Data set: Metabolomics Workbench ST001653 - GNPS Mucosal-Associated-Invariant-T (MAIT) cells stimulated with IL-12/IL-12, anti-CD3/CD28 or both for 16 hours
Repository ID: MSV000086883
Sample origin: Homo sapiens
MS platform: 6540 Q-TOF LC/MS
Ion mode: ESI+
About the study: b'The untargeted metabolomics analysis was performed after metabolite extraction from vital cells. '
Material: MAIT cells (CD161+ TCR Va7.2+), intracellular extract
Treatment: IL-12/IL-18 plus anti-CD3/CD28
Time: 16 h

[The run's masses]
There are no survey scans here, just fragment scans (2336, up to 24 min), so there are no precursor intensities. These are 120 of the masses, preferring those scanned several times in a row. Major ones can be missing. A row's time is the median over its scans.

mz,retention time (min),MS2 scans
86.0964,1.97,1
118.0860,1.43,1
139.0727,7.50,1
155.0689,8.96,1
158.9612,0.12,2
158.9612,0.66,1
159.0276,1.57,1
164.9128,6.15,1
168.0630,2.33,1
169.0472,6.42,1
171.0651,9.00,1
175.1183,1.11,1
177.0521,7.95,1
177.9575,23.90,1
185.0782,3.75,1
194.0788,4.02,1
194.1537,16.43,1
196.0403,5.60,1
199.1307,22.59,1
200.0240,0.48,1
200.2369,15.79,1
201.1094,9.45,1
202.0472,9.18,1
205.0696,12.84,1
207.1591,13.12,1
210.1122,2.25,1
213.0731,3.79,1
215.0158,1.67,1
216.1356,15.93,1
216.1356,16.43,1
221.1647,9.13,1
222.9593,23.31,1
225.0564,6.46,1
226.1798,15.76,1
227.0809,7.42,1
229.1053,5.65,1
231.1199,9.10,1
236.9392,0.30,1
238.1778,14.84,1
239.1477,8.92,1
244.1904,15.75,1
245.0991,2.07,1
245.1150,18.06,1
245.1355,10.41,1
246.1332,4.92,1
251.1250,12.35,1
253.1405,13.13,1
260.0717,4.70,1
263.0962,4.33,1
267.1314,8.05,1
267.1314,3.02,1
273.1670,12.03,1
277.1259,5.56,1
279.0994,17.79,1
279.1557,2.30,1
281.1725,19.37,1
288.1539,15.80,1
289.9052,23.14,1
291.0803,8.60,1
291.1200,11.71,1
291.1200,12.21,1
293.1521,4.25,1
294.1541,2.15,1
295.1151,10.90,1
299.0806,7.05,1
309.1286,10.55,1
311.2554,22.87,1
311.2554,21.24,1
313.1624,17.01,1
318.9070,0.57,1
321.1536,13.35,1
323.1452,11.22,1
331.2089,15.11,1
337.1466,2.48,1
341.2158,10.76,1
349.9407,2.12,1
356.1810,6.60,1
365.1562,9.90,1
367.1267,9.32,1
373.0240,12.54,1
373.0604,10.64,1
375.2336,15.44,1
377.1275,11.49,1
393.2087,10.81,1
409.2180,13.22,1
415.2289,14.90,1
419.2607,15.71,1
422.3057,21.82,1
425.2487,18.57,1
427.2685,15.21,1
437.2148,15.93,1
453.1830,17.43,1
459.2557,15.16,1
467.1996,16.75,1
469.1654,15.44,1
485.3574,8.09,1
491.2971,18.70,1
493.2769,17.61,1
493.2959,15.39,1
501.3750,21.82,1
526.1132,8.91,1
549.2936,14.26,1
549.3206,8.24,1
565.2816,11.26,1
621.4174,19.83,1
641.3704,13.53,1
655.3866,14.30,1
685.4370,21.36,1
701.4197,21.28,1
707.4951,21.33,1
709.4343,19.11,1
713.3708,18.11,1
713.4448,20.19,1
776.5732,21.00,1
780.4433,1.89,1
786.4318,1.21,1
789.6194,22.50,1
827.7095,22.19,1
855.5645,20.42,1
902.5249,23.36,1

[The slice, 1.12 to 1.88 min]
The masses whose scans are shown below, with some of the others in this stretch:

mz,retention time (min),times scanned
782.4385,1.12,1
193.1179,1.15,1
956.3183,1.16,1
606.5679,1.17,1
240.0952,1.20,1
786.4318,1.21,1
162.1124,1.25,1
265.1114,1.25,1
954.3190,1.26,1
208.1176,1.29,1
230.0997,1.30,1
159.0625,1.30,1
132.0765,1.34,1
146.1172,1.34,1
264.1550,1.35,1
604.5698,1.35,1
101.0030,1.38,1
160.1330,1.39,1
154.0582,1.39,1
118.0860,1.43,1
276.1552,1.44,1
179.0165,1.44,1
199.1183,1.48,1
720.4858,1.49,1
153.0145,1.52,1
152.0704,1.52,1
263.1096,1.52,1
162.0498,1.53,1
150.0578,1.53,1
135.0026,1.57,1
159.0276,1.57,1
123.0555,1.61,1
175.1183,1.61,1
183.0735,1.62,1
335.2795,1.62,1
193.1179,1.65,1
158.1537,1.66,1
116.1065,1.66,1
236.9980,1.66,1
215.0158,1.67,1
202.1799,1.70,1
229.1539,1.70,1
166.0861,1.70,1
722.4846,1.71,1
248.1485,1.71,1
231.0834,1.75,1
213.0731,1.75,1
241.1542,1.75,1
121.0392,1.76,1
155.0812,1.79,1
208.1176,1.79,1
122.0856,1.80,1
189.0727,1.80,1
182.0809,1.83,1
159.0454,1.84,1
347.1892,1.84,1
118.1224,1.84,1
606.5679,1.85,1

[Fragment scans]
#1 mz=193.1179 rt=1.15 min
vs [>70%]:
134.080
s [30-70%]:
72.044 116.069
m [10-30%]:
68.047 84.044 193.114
C7H17N2O4+; most likely C7H16N2O4 as [M+H]+. No structure assigned. Class: Carboxylic acids and derivatives.
Peak formulas, by exact mass: 72.044 C3H6NO+; 84.044 C4H6NO+; 134.080 C5H12NO3+
Ranked candidates for C7H16N2O4 [M+H]+: NC(=O)CCNC(CO)(CO)CO 29%; none of these 71%

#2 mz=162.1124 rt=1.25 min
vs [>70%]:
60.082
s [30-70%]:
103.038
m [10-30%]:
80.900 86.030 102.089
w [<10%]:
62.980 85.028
Composition C7H16NO3+; not identified further.

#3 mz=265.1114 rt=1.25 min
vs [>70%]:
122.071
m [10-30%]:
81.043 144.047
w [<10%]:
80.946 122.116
Composition C12H17N4OS+; not identified further. Class: Diazines.
Peak formulas, by exact mass: 122.071 C6H8N3+; 144.047 C6H10NOS+

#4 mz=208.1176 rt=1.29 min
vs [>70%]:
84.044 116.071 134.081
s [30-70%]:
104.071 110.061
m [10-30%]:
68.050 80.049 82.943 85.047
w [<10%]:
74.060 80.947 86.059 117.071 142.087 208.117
C8H18NO5+; most likely C8H17NO5 as [M+H]+. No structure assigned.
Peak formulas, by exact mass: 68.050 C4H6N+; 74.060 C3H8NO+; 80.049 C5H6N+; 84.044 C4H6NO+; 104.071 C4H10NO2+; 116.071 C5H10NO2+; 134.081 C5H12NO3+; 142.087 C7H12NO2+; 208.117 precursor
Ranked candidates for C8H17NO5 [M+H]+: COC(=O)CCNC(CO)(CO)CO 36%; none of these 64%

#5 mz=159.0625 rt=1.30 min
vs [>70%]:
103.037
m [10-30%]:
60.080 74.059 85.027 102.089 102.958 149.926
No annotation.

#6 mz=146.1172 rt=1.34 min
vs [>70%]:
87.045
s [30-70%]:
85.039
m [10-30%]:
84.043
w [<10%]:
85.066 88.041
Composition C7H16NO2+; not identified further.

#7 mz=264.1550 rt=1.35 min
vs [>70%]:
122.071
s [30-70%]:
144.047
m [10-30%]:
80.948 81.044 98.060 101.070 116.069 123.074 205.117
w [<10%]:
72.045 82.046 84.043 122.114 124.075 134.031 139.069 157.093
Low-mass fragments fit 72.045 C3H6NO+.

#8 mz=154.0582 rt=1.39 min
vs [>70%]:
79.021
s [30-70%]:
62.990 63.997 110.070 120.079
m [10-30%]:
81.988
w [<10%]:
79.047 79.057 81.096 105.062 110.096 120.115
Tentative composition C4H9N3NaO2+. This ion alone may not settle the call. Some main peaks are unassigned, so the spectrum may be mixed.

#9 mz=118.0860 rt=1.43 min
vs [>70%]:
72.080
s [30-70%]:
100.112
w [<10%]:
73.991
Composition C5H12NO2+; not identified further. Class: Carboxylic acids and derivatives.
Peak formulas, by exact mass: 72.080 C4H10N+

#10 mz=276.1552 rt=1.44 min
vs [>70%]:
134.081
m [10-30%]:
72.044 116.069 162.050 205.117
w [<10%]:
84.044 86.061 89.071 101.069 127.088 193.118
Candidate ion formulas, none certain: C11H22N3O5+ 0.27. Low-mass fragments fit 134.081 C5H12NO3+, 89.071 C3H9N2O+, 86.061 C4H8NO+, 84.044 C4H6NO+, 72.044 C3H6NO+.

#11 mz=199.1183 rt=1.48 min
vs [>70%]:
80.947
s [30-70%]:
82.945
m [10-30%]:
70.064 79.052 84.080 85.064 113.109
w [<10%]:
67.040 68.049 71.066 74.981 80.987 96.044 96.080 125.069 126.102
Low-mass fragments fit 126.102 C6H12N3+, 84.080 C5H10N+, 70.064 C4H8N+.

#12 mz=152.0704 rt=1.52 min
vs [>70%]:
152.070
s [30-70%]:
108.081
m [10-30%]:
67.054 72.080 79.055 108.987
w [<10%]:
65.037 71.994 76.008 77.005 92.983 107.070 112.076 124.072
C8H10NO2+; most likely C8H9NO2 as [M+H]+. No structure assigned.
Peak formulas, by exact mass: 67.054 C5H7+; 108.081 C7H10N+; 152.070 precursor
Ranked candidates for C8H9NO2 [M+H]+: 4-(Methylamino)benzoic acid, CNc1ccc(C(=O)O)cc1 29%; none of these 71%

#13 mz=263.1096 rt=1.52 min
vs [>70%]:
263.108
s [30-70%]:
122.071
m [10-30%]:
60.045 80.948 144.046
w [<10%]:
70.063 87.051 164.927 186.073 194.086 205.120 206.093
Low-mass fragments fit 122.071 C6H8N3+, 60.045 C2H6NO+.

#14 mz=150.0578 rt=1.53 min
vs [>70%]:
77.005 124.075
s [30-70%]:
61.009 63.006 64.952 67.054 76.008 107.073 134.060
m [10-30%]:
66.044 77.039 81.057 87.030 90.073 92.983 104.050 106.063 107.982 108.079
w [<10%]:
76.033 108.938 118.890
Composition C5H12NO2S+; not identified further. This scan alone may not settle the call. Some main peaks are unassigned, so the spectrum may be mixed.

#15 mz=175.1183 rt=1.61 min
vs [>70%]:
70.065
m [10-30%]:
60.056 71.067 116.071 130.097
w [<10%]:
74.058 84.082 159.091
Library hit: Arginine; C6H14N4O2; [M+H]+; N=C(N)NCCCC(N)C(=O)O. Class: Carboxylic acids and derivatives.
Peak formulas, by exact mass: 70.065 C4H8N+; 116.071 C5H10NO2+ (*CCCC(N)C(=O)O); 130.097 C5H12N3O+

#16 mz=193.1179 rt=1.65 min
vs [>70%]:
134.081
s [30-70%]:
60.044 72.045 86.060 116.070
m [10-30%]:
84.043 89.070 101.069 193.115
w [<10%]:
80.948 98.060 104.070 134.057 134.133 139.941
C7H17N2O4+; most likely C7H16N2O4 as [M+H]+. No structure assigned. Class: Carboxylic acids and derivatives.
Peak formulas, by exact mass: 60.044 C2H6NO+; 72.045 C3H6NO+; 86.060 C4H8NO+; 89.070 C3H9N2O+; 98.060 C5H8NO+; 104.070 C4H10NO2+; 116.070 C5H10NO2+; 134.081 C5H12NO3+
Ranked candidates for C7H16N2O4 [M+H]+: NC(=O)CCNC(CO)(CO)CO 30%; none of these 70%

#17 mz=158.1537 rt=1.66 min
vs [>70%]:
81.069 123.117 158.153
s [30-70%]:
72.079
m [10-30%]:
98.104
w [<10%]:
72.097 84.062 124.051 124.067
Composition C9H20NO+; not identified further.
Peak formulas, by exact mass: 81.069 C6H9+; 123.117 C9H15+; 158.153 precursor

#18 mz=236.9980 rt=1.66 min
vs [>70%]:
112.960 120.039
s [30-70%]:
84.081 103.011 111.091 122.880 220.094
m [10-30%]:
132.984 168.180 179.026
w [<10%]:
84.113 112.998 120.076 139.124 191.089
Reads as inorganic or metal-containing ion. This scan alone may not settle the call.

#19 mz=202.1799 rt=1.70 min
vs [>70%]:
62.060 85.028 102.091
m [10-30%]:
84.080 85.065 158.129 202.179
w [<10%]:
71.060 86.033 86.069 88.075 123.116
Formula C11H23NO2, ion [M+H]+. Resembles 4-Hydroxy-1-(2-hydroxyethyl)-2,2,6,6-tetramethylpiperidine (CC1(C)CC(O)CC(C)(C)N1CCO) but not peak for peak; possibly an isomer.
Peak formulas, by exact mass: 62.060 C2H8NO+; 85.065 C5H9O+; 88.075 C4H10NO+; 102.091 C5H12NO+; 123.116 C9H15+; 202.179 precursor

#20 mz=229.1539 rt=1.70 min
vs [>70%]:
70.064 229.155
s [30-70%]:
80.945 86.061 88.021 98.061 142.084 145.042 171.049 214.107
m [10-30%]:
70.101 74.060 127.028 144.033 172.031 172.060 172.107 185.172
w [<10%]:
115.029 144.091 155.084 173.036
Tentative composition C11H21N2O3+. This scan alone may not settle the call. Some main peaks are unassigned, so the spectrum may be mixed.

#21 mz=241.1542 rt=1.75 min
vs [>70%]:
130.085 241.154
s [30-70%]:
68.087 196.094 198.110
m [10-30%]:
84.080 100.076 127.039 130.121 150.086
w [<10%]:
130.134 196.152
Tentative composition C12H21N2O3+.

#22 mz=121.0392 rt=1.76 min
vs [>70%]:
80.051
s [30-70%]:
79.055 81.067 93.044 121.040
Composition C6H5N2O+; not identified further. This scan alone may not settle the call. Some main peaks are unassigned, so the spectrum may be mixed.

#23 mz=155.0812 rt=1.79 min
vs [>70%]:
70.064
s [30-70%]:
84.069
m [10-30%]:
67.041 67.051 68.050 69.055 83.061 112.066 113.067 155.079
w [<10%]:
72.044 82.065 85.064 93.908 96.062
C7H11N2O2+; most likely C7H10N2O2 as [M+H]+. No structure assigned.
Peak formulas, by exact mass: 68.050 C4H6N+; 70.064 C4H8N+; 72.044 C3H6NO+; 82.065 C5H8N+; 83.061 C4H7N2+
Ranked candidates for C7H10N2O2 [M+H]+: Cyclo-prolylglycine, O=C1NCC(=O)N2CCCC12 16%; none of these 84%

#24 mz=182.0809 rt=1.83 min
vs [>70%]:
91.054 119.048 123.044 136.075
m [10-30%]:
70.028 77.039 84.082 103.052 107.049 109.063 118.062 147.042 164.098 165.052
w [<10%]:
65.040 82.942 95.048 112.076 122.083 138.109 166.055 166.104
Likely Tyrosine, NC(Cc1ccc(O)cc1)C(=O)O (C9H11NO3, [M+H]+). Class: Carboxylic acids and derivatives. This scan alone may not settle the call.
Peak formulas, by exact mass: 70.028 C3H4NO+; 77.039 C6H5+ phenyl; 84.082 C5H10N+; 91.054 C7H7+ benzyl/tropylium; 95.048 C6H7O+ (*c1ccc(O)cc1); 107.049 C7H7O+ hydroxybenzyl; 112.076 C6H10NO+; 123.044 C7H7O2+; 136.075 C8H10NO+ tyrosine immonium
Ranked candidates for C9H11NO3 [M+H]+: Tyrosine, NC(Cc1ccc(O)cc1)C(=O)O 84%; none of these 16%

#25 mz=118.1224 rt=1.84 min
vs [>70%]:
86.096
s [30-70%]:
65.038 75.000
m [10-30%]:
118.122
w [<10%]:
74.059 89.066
C6H16NO+; most likely C6H15NO as [M+H]+. No structure assigned.
Peak formulas, by exact mass: 74.059 C3H8NO+; 86.096 C5H12N+; 118.122 precursor

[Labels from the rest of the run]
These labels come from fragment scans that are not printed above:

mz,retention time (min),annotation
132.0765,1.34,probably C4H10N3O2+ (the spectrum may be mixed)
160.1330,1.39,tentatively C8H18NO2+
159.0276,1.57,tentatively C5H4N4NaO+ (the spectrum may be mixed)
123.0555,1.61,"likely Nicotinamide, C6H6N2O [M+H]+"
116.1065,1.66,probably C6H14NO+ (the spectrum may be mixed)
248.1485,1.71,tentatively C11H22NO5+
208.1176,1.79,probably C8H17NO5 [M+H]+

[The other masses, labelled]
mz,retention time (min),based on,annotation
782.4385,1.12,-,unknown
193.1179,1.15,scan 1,probably C7H16N2O4 [M+H]+
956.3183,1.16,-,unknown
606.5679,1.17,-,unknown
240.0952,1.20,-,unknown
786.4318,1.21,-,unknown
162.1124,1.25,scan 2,probably C7H16NO3+
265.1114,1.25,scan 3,C12H17N4OS+
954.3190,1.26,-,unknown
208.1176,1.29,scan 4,probably C8H17NO5 [M+H]+
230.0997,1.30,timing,probably [M+Na]+ of the molecule that gives 208.1176 (C8H17NO5)
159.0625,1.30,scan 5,unknown
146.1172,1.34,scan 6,probably C7H16NO2+
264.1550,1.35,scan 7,unknown
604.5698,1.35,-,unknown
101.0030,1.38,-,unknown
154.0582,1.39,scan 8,tentatively C4H9N3NaO2+ (the spectrum may be mixed)
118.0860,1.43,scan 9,C5H12NO2+
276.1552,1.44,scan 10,unknown
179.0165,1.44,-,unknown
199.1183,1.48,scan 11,unknown
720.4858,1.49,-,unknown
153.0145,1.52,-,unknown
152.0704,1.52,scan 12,probably C8H9NO2 [M+H]+
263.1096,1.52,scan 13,unknown
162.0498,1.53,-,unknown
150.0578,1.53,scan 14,probably C5H12NO2S+ (the spectrum may be mixed)
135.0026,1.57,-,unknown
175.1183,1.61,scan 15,"putatively Arginine, C6H14N4O2 [M+H]+"
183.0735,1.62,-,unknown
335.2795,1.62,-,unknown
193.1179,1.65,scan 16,probably C7H16N2O4 [M+H]+
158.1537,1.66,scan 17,C9H20NO+
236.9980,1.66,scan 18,probably an inorganic or metal-containing ion
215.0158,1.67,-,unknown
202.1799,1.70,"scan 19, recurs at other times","tentatively 4-Hydroxy-1-(2-hydroxyethyl)-2,2,6,6-tetramethylpiperidine or an isomer, C11H23NO2 [M+H]+, usually a lab contaminant (perhaps background, or a peak's tail)"
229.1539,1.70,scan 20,tentatively C11H21N2O3+ (the spectrum may be mixed)
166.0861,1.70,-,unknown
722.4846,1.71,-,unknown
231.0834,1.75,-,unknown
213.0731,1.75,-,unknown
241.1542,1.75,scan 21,tentatively C12H21N2O3+
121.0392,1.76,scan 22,probably C6H5N2O+ (the spectrum may be mixed)
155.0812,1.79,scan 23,probably C7H10N2O2 [M+H]+
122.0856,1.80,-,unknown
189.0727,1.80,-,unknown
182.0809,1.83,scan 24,"likely Tyrosine, C9H11NO3 [M+H]+"
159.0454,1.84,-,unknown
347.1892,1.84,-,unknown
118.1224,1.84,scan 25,probably C6H15NO [M+H]+
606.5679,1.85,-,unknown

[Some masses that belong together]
- At 1.29 min, 2 masses probably come from one molecule, C8H17NO5: 208.1176 [M+H]+ and 230.0997 [M+Na]+.